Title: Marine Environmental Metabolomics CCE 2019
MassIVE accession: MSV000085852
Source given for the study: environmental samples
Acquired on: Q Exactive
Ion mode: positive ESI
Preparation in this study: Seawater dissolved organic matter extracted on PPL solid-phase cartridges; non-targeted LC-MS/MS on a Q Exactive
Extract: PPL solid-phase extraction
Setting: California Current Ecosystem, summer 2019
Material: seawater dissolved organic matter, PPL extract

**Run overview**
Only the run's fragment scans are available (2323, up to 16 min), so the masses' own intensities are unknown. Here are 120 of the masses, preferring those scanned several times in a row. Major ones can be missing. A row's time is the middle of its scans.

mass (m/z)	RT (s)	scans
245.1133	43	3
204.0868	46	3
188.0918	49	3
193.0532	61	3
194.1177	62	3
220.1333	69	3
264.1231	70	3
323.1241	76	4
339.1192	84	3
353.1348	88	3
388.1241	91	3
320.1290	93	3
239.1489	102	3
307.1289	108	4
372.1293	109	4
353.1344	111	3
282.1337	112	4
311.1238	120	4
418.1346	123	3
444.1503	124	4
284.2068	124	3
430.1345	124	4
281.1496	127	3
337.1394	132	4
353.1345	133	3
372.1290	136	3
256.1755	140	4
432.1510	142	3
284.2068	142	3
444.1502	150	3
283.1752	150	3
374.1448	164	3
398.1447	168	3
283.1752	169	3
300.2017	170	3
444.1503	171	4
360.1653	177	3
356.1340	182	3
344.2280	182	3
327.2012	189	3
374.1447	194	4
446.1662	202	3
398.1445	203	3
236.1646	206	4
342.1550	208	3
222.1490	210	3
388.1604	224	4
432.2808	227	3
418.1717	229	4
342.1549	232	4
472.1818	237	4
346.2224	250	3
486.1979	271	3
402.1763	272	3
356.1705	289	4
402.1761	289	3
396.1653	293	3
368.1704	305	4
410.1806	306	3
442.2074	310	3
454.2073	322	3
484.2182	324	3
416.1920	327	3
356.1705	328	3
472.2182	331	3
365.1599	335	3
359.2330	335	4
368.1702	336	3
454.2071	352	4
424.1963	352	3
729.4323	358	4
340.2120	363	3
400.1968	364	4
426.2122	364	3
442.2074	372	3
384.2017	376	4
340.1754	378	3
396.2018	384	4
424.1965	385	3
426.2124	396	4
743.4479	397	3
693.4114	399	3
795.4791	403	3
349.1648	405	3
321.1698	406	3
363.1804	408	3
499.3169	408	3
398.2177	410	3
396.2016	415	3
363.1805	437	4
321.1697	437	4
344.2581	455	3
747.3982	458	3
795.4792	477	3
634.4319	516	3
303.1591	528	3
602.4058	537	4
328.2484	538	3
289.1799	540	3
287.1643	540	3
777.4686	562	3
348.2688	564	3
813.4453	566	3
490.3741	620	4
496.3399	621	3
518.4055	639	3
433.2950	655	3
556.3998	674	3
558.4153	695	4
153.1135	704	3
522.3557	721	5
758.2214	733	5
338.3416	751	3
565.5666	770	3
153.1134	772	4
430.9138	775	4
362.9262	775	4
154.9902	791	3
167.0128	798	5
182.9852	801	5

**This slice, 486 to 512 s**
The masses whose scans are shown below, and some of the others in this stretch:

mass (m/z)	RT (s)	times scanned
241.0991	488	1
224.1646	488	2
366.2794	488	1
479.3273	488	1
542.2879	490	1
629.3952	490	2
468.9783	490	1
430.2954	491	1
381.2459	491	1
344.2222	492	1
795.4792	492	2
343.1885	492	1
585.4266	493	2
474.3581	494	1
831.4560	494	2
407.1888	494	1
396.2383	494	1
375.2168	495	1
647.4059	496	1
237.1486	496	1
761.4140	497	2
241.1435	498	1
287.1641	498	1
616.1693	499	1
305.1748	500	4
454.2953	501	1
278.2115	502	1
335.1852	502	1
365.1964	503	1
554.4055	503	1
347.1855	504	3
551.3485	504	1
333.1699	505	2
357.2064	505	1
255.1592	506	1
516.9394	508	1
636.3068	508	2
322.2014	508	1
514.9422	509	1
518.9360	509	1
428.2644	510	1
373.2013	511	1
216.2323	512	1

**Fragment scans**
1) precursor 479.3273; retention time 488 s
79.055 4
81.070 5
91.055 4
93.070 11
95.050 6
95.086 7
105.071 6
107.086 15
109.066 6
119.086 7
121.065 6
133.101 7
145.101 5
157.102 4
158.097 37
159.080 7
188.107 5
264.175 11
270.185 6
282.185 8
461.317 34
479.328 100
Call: Tentative composition C30H43N2O3+.
Annotated peaks:
- 479.328 C30H43N2O3+ (precursor)
- 461.317 C30H41N2O2+ loss of H2O
- 264.175 C19H22N+
- 188.107 C12H14NO+
- 159.080 C11H11O+
- 158.097 C11H12N+
- 157.102 C12H13+
- 121.065 C8H9O+
- 119.086 C9H11+
- 109.066 C7H9O+
- 107.086 C8H11+
- 105.071 C8H9+
- 95.086 C7H11+
- 95.050 C6H7O+
- 93.070 C7H9+
- 91.055 C7H7+
- 81.070 C6H9+
- 79.055 C6H7+

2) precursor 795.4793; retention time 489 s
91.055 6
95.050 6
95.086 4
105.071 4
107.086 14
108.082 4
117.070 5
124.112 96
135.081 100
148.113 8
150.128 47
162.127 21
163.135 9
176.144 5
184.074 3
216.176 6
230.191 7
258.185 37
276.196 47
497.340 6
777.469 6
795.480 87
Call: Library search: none. No formula scored well. Fragments with one fitting formula: 150.128 C10H16N+, 148.113 C10H14N+, 135.081 C9H11O+, 124.112 C8H14N+, 107.086 C8H11+, 95.050 C6H7O+.

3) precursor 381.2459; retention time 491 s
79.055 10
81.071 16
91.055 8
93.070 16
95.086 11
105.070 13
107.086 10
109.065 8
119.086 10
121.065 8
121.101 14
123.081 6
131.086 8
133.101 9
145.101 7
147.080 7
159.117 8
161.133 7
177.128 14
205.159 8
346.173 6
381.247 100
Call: Precursor ion composition C22H37O3S+; no structure assigned.
Annotated peaks:
- 381.247 C22H37O3S+ (precursor)
- 205.159 C14H21O+ loss of C8H16O2S
- 177.128 C12H17O+
- 161.133 C12H17+
- 159.117 C12H15+
- 147.080 C10H11O+
- 131.086 C10H11+
- 123.081 C8H11O+
- 121.101 C9H13+
- 121.065 C8H9O+
- 119.086 C9H11+
- 109.065 C7H9O+
- 107.086 C8H11+
- 105.070 C8H9+
- 95.086 C7H11+
- 93.070 C7H9+
- 91.055 C7H7+
- 81.071 C6H9+
- 79.055 C6H7+

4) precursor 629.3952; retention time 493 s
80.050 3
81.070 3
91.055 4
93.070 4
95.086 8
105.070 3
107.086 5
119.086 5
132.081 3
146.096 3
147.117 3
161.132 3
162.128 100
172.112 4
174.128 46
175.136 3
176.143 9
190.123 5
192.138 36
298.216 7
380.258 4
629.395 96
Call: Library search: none. Tentative formulas, best first: C39H53N2O5+, score 0.43. Fragments with one fitting formula: 174.128 C12H16N+, 162.128 C11H16N+, 107.086 C8H11+, 95.086 C7H11+.

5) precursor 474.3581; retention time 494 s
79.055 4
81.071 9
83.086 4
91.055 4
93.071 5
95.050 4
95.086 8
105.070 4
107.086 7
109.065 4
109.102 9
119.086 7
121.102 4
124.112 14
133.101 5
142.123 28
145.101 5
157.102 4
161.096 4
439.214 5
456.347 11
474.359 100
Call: Composition C29H48NO4+; not identified further.
Annotated peaks:
- 474.359 C29H48NO4+ (precursor)
- 161.096 C11H13O+
- 157.102 C12H13+
- 142.123 C8H16NO+
- 124.112 C8H14N+
- 121.102 C9H13+
- 119.086 C9H11+
- 109.102 C8H13+
- 109.065 C7H9O+
- 107.086 C8H11+
- 105.070 C8H9+
- 95.086 C7H11+
- 95.050 C6H7O+
- 93.071 C7H9+
- 91.055 C7H7+
- 83.086 C6H11+
- 81.071 C6H9+
- 79.055 C6H7+

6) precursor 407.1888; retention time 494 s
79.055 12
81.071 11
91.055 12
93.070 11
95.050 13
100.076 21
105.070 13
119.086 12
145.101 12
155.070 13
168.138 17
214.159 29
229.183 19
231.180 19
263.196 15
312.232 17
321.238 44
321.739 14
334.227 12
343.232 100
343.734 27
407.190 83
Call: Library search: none. No formula scored well. Fragments with one fitting formula: 168.138 C10H18NO+, 155.070 C8H11O3+, 119.086 C9H11+, 105.070 C8H9+, 100.076 C5H10NO+, 95.050 C6H7O+, 93.070 C7H9+, 91.055 C7H7+, 81.071 C6H9+, 79.055 C6H7+.

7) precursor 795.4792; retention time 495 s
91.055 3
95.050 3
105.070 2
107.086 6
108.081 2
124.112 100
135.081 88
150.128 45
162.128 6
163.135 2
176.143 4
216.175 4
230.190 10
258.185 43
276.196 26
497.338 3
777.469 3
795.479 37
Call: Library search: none. No formula scored well. Fragments with one fitting formula: 162.128 C11H16N+, 150.128 C10H16N+, 135.081 C9H11O+, 124.112 C8H14N+, 107.086 C8H11+.

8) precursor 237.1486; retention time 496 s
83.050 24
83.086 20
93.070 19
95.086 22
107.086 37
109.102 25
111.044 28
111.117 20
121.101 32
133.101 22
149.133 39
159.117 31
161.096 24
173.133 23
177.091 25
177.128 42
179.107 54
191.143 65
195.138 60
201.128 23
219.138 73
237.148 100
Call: Ion C14H21O3+, likely [M+H]+ of C14H20O3; structure open.
Annotated peaks:
- 237.148 C14H21O3+ (precursor)
- 219.138 C14H19O2+ loss of H2O
- 201.128 C14H17O+ loss of 2 H2O
- 195.138 C12H19O2+ loss of C2H2O
- 191.143 C13H19O+ loss of CH2O2
- 179.107 C11H15O2+ loss of C3H6O
- 177.128 C12H17O+ loss of C2H4O2
- 177.091 C11H13O2+ loss of C3H8O
- 173.133 C13H17+ loss of CH2O2 + H2O
- 161.096 C11H13O+ loss of C3H8O2
- 159.117 C12H15+ loss of C2H6O3
- 149.133 C11H17+ loss of C3H4O3
- 121.101 C9H13+ loss of C5H8O3
- 111.117 C8H15+ loss of C6H6O3
- 111.044 C6H7O2+ loss of C8H14O
- 109.102 C8H13+ loss of C6H8O3
- 107.086 C8H11+ loss of C6H10O3
- 95.086 C7H11+ loss of C7H10O3
- 93.070 C7H9+ loss of C7H12O3
- 83.086 C6H11+ loss of C8H10O3
- 83.050 C5H7O+ loss of C9H14O2

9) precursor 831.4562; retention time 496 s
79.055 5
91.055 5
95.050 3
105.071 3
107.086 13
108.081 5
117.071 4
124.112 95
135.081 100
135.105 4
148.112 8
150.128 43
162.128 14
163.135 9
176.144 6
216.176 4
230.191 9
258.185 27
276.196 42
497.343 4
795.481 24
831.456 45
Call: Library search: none. No formula scored well. Mass differences fit HCl to 795.481. Fragments with one fitting formula: 162.128 C11H16N+, 150.128 C10H16N+, 148.112 C10H14N+, 135.081 C9H11O+, 124.112 C8H14N+, 108.081 C7H10N+, 107.086 C8H11+, 91.055 C7H7+.

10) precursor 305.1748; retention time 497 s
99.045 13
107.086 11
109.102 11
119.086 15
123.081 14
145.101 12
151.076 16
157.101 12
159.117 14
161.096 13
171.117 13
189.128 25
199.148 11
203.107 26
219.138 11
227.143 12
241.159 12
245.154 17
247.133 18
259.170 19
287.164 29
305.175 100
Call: Composition C18H25O4+; not identified further.
Annotated peaks:
- 305.175 C18H25O4+ (precursor)
- 287.164 C18H23O3+ loss of H2O
- 259.170 C17H23O2+ loss of CH2O2
- 247.133 C15H19O3+ loss of C3H6O
- 245.154 C16H21O2+ loss of C2H4O2
- 241.159 C17H21O+ loss of CH2O2 + H2O
- 227.143 C16H19O+ loss of C2H6O3
- 219.138 C14H19O2+ loss of C4H6O2
- 203.107 C13H15O2+ loss of C5H10O2
- 199.148 C15H19+ loss of C3H6O4
- 189.128 C13H17O+ loss of C5H8O3
- 171.117 C13H15+ loss of C5H10O4
- 161.096 C11H13O+ loss of C7H12O3
- 159.117 C12H15+ loss of C6H10O4
- 157.101 C12H13+ loss of C6H12O4
- 151.076 C9H11O2+ loss of C9H14O2
- 123.081 C8H11O+ loss of C10H14O3
- 119.086 C9H11+ loss of C9H14O4
- 109.102 C8H13+ loss of C10H12O4
- 107.086 C8H11+ loss of C10H14O4
- 99.045 C5H7O2+

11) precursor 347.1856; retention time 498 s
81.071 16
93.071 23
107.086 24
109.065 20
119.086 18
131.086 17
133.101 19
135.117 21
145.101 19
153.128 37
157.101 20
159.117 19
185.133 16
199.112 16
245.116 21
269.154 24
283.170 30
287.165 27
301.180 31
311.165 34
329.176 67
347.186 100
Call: Composition C20H27O5+; not identified further.
Annotated peaks:
- 347.186 C20H27O5+ (precursor)
- 329.176 C20H25O4+ loss of H2O
- 311.165 C20H23O3+ loss of 2 H2O
- 301.180 C19H25O3+ loss of CH2O2
- 287.165 C18H23O3+ loss of C2H4O2
- 283.170 C19H23O2+ loss of CH2O2 + H2O
- 269.154 C18H21O2+ loss of C2H6O3
- 199.112 C14H15O+ loss of C6H12O4
- 185.133 C14H17+ loss of C6H10O5
- 159.117 C12H15+ loss of C8H12O5
- 157.101 C12H13+ loss of C8H14O5
- 153.128 C10H17O+ loss of C10H10O4
- 135.117 C10H15+
- 131.086 C10H11+
- 119.086 C9H11+
- 109.065 C7H9O+
- 107.086 C8H11+
- 93.071 C7H9+
- 81.071 C6H9+

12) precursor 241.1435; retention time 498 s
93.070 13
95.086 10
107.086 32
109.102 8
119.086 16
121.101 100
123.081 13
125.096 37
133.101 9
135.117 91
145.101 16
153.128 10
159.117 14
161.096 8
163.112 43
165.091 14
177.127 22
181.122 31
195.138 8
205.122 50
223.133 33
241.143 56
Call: Ion C13H21O4+, likely [M+H]+ of C13H20O4; structure open.
Annotated peaks:
- 241.143 C13H21O4+ (precursor)
- 223.133 C13H19O3+ loss of H2O
- 205.122 C13H17O2+ loss of 2 H2O
- 195.138 C12H19O2+ loss of CH2O2
- 181.122 C11H17O2+ loss of C2H4O2
- 177.127 C12H17O+ loss of CH2O2 + H2O
- 165.091 C10H13O2+ loss of C3H8O2
- 163.112 C11H15O+ loss of C2H6O3
- 161.096 C11H13O+
- 159.117 C12H15+
- 153.128 C10H17O+ loss of C3H4O3
- 135.117 C10H15+ loss of C3H6O4
- 125.096 C8H13O+ loss of C5H8O3
- 123.081 C8H11O+ loss of C5H10O3
- 121.101 C9H13+ loss of C4H8O4
- 119.086 C9H11+ loss of C4H10O4
- 109.102 C8H13+ loss of C5H8O4
- 107.086 C8H11+ loss of C5H10O4
- 95.086 C7H11+ loss of C6H10O4
- 93.070 C7H9+ loss of C6H12O4

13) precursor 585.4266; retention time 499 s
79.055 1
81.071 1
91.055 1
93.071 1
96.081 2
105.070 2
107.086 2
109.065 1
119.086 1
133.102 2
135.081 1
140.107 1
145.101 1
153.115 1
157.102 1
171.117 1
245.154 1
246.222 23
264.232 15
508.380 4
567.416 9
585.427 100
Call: Composition C35H57N2O5+; not identified further.
Annotated peaks:
- 585.427 C35H57N2O5+ (precursor)
- 567.416 C35H55N2O4+ loss of H2O
- 508.380 C33H50NO3+ loss of C2H7NO2
- 264.232 C17H30NO+
- 246.222 C17H28N+
- 245.154 C16H21O2+
- 171.117 C13H15+
- 157.102 C12H13+
- 140.107 C8H14NO+
- 135.081 C9H11O+
- 119.086 C9H11+
- 109.065 C7H9O+
- 107.086 C8H11+
- 105.070 C8H9+
- 96.081 C6H10N+
- 93.071 C7H9+
- 91.055 C7H7+
- 81.071 C6H9+
- 79.055 C6H7+

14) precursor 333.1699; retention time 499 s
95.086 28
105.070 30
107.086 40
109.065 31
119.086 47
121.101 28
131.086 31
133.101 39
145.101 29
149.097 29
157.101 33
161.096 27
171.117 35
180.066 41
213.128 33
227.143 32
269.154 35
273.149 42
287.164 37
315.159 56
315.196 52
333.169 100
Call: Composition C19H25O5+; not identified further.
Annotated peaks:
- 333.169 C19H25O5+ (precursor)
- 315.159 C19H23O4+ loss of H2O
- 287.164 C18H23O3+ loss of CH2O2
- 273.149 C17H21O3+ loss of C2H4O2
- 269.154 C18H21O2+ loss of CH2O2 + H2O
- 227.143 C16H19O+ loss of C3H6O4
- 213.128 C15H17O+ loss of C4H8O4
- 171.117 C13H15+ loss of C6H10O5
- 161.096 C11H13O+ loss of C8H12O4
- 157.101 C12H13+ loss of C7H12O5
- 149.097 C10H13O+ loss of C9H12O4
- 131.086 C10H11+
- 121.101 C9H13+
- 119.086 C9H11+
- 109.065 C7H9O+
- 107.086 C8H11+
- 105.070 C8H9+
- 95.086 C7H11+

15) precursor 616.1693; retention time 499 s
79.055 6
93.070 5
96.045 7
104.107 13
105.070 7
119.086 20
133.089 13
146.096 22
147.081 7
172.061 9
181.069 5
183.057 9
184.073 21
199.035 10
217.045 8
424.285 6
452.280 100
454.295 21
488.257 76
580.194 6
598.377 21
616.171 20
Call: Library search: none. No formula scored well. Fragments with one fitting formula: 172.061 C7H10NO4+, 146.096 C10H12N+, 119.086 C9H11+, 105.070 C8H9+, 104.107 C5H14NO+, 96.045 C5H6NO+, 93.070 C7H9+, 79.055 C6H7+.

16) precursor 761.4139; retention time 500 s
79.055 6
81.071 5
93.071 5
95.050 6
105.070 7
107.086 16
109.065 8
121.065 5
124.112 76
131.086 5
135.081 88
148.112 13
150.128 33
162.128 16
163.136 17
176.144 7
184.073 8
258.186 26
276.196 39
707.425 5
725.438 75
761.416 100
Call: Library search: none. No formula scored well. Mass differences fit HCl to 725.438. Fragments with one fitting formula: 162.128 C11H16N+, 150.128 C10H16N+, 148.112 C10H14N+, 135.081 C9H11O+, 131.086 C10H11+, 124.112 C8H14N+, 121.065 C8H9O+, 109.065 C7H9O+, 107.086 C8H11+, 105.070 C8H9+, 95.050 C6H7O+, 93.071 C7H9+, 81.071 C6H9+.

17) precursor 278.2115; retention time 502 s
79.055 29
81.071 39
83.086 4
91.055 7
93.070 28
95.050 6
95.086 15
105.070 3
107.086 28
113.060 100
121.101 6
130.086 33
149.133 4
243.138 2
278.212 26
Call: Composition C17H28NO2+; not identified further.
Annotated peaks:
- 278.212 C17H28NO2+ (precursor)
- 130.086 C6H12NO2+ loss of C11H16
- 121.101 C9H13+ loss of C8H15NO2
- 113.060 C6H9O2+ loss of C11H19N
- 107.086 C8H11+ loss of C9H17NO2
- 95.086 C7H11+ loss of C10H17NO2
- 95.050 C6H7O+ loss of C11H21NO
- 93.070 C7H9+ loss of C10H19NO2
- 91.055 C7H7+ loss of C10H21NO2
- 83.086 C6H11+ loss of C11H17NO2
- 81.071 C6H9+ loss of C11H19NO2
- 79.055 C6H7+ loss of C11H21NO2

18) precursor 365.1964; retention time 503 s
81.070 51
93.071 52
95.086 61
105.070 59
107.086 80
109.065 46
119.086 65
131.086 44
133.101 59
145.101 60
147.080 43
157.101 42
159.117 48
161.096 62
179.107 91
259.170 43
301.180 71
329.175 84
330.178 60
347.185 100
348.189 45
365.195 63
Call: Ion C20H29O6+, likely [M+H]+ of C20H28O6; structure open.
Annotated peaks:
- 365.195 C20H29O6+ (precursor)
- 347.185 C20H27O5+ loss of H2O
- 329.175 C20H25O4+ loss of 2 H2O
- 301.180 C19H25O3+ loss of CH2O2 + H2O
- 259.170 C17H23O2+ loss of C3H6O4
- 179.107 C11H15O2+ loss of C9H14O4
- 161.096 C11H13O+
- 159.117 C12H15+
- 157.101 C12H13+
- 147.080 C10H11O+
- 131.086 C10H11+
- 119.086 C9H11+
- 109.065 C7H9O+
- 107.086 C8H11+
- 105.070 C8H9+
- 95.086 C7H11+
- 93.071 C7H9+
- 81.070 C6H9+

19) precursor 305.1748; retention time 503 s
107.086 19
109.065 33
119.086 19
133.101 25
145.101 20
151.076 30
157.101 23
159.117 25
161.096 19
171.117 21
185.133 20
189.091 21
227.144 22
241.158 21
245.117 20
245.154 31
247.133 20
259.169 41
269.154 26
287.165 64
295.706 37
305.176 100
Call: Composition C18H25O4+; not identified further.
Annotated peaks:
- 305.176 C18H25O4+ (precursor)
- 287.165 C18H23O3+ loss of H2O
- 269.154 C18H21O2+ loss of 2 H2O
- 259.169 C17H23O2+ loss of CH2O2
- 247.133 C15H19O3+ loss of C3H6O
- 245.154 C16H21O2+ loss of C2H4O2
- 245.117 C15H17O3+ loss of C3H8O
- 227.144 C16H19O+ loss of C2H6O3
- 189.091 C12H13O2+ loss of C6H12O2
- 185.133 C14H17+ loss of C4H8O4
- 171.117 C13H15+ loss of C5H10O4
- 161.096 C11H13O+ loss of C7H12O3
- 159.117 C12H15+ loss of C6H10O4
- 157.101 C12H13+ loss of C6H12O4
- 151.076 C9H11O2+ loss of C9H14O2
- 119.086 C9H11+ loss of C9H14O4
- 109.065 C7H9O+ loss of C11H16O3
- 107.086 C8H11+ loss of C10H14O4

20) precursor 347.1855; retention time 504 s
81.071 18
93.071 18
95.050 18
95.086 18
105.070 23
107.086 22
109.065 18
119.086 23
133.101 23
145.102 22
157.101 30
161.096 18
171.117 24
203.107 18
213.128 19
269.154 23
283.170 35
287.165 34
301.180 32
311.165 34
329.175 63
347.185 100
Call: Composition C20H27O5+; not identified further.
Annotated peaks:
- 347.185 C20H27O5+ (precursor)
- 329.175 C20H25O4+ loss of H2O
- 311.165 C20H23O3+ loss of 2 H2O
- 301.180 C19H25O3+ loss of CH2O2
- 287.165 C18H23O3+ loss of C2H4O2
- 283.170 C19H23O2+ loss of CH2O2 + H2O
- 269.154 C18H21O2+ loss of C2H6O3
- 213.128 C15H17O+ loss of C5H10O4
- 203.107 C13H15O2+ loss of C7H12O3
- 171.117 C13H15+ loss of C7H12O5
- 161.096 C11H13O+ loss of C9H14O4
- 157.101 C12H13+ loss of C8H14O5
- 119.086 C9H11+
- 109.065 C7H9O+
- 107.086 C8H11+
- 105.070 C8H9+
- 95.086 C7H11+
- 95.050 C6H7O+
- 93.071 C7H9+
- 81.071 C6H9+

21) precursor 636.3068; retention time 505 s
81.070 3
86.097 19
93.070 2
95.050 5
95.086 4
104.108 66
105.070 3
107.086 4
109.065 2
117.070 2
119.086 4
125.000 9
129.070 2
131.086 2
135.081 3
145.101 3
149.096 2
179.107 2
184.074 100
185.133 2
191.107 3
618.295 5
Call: Formula only (level 4): C29H51NO10P2, [M+H]+.
Annotated peaks:
- 618.295 C29H50NO9P2+ loss of H2O
- 184.074 C5H15NO4P+
- 125.000 C2H6O4P+
- 104.108 C5H14NO+
- 95.086 C7H11+
- 95.050 C6H7O+
- 86.097 C5H12N+

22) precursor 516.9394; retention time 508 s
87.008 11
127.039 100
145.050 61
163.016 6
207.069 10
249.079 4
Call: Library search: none. No formula scored well. Fragments with one fitting formula: 145.050 C6H9O4+, 127.039 C6H7O3+, 87.008 C3H3O3+.

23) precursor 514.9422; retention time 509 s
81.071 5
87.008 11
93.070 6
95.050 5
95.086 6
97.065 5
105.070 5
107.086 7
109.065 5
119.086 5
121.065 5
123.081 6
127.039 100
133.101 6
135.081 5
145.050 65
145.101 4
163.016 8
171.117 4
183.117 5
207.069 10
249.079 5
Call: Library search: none. No formula scored well. Fragments with one fitting formula: 145.050 C6H9O4+, 127.039 C6H7O3+, 123.081 C8H11O+, 121.065 C8H9O+, 109.065 C7H9O+, 107.086 C8H11+, 95.086 C7H11+, 93.070 C7H9+, 87.008 C3H3O3+.

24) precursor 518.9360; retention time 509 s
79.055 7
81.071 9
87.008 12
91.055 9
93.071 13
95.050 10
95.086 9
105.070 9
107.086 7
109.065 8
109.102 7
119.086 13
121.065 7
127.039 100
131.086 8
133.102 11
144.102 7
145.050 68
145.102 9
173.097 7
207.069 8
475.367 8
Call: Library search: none. No formula scored well. Fragments with one fitting formula: 145.050 C6H9O4+, 144.102 C7H14NO2+, 131.086 C10H11+, 127.039 C6H7O3+, 121.065 C8H9O+, 119.086 C9H11+, 109.102 C8H13+, 109.065 C7H9O+, 107.086 C8H11+, 105.070 C8H9+, 95.086 C7H11+, 95.050 C6H7O+, 93.071 C7H9+, 91.055 C7H7+, 87.008 C3H3O3+.

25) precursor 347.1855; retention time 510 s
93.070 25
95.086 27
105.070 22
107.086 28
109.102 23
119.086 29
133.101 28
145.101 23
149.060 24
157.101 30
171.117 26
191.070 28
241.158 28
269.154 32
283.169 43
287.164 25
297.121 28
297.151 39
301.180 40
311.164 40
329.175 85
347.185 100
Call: Composition C20H27O5+; not identified further.
Annotated peaks:
- 347.185 C20H27O5+ (precursor)
- 329.175 C20H25O4+ loss of H2O
- 311.164 C20H23O3+ loss of 2 H2O
- 301.180 C19H25O3+ loss of CH2O2
- 287.164 C18H23O3+ loss of C2H4O2
- 283.169 C19H23O2+ loss of CH2O2 + H2O
- 269.154 C18H21O2+ loss of C2H6O3
- 191.070 C11H11O3+ loss of C9H16O2
- 171.117 C13H15+ loss of C7H12O5
- 157.101 C12H13+ loss of C8H14O5
- 149.060 C9H9O2+ loss of C11H18O3
- 119.086 C9H11+
- 109.102 C8H13+
- 107.086 C8H11+
- 105.070 C8H9+
- 95.086 C7H11+
- 93.070 C7H9+

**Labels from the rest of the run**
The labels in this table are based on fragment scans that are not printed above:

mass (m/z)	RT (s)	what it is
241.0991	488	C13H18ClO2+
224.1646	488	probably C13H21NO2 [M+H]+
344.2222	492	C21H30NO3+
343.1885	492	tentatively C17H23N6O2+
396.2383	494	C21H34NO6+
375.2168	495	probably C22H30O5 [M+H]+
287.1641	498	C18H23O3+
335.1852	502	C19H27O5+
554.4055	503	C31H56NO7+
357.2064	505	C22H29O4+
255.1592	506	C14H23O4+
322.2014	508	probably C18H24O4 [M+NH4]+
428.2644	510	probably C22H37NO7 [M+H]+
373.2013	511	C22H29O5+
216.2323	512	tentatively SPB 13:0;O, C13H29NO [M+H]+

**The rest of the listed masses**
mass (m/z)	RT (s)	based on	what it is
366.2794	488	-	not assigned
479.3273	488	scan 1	tentatively C30H43N2O3+
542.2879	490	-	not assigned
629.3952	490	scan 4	not assigned
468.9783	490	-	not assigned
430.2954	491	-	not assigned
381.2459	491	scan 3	C22H37O3S+
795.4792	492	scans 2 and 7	not assigned
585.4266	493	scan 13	C35H57N2O5+
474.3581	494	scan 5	C29H48NO4+
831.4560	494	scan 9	not assigned
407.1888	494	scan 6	not assigned
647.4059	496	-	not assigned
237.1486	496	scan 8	probably C14H20O3 [M+H]+
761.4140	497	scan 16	not assigned
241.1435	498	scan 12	probably C13H20O4 [M+H]+
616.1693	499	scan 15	not assigned
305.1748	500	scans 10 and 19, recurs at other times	C18H25O4+ (perhaps background, or a peak's tail)
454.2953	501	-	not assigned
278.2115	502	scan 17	C17H28NO2+
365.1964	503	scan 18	probably C20H28O6 [M+H]+
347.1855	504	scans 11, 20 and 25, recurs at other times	C20H27O5+ (perhaps background, or a peak's tail)
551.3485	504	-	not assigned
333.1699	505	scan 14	C19H25O5+
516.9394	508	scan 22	not assigned
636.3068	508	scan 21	probably C29H51NO10P2 [M+H]+
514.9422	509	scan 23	not assigned
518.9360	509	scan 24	not assigned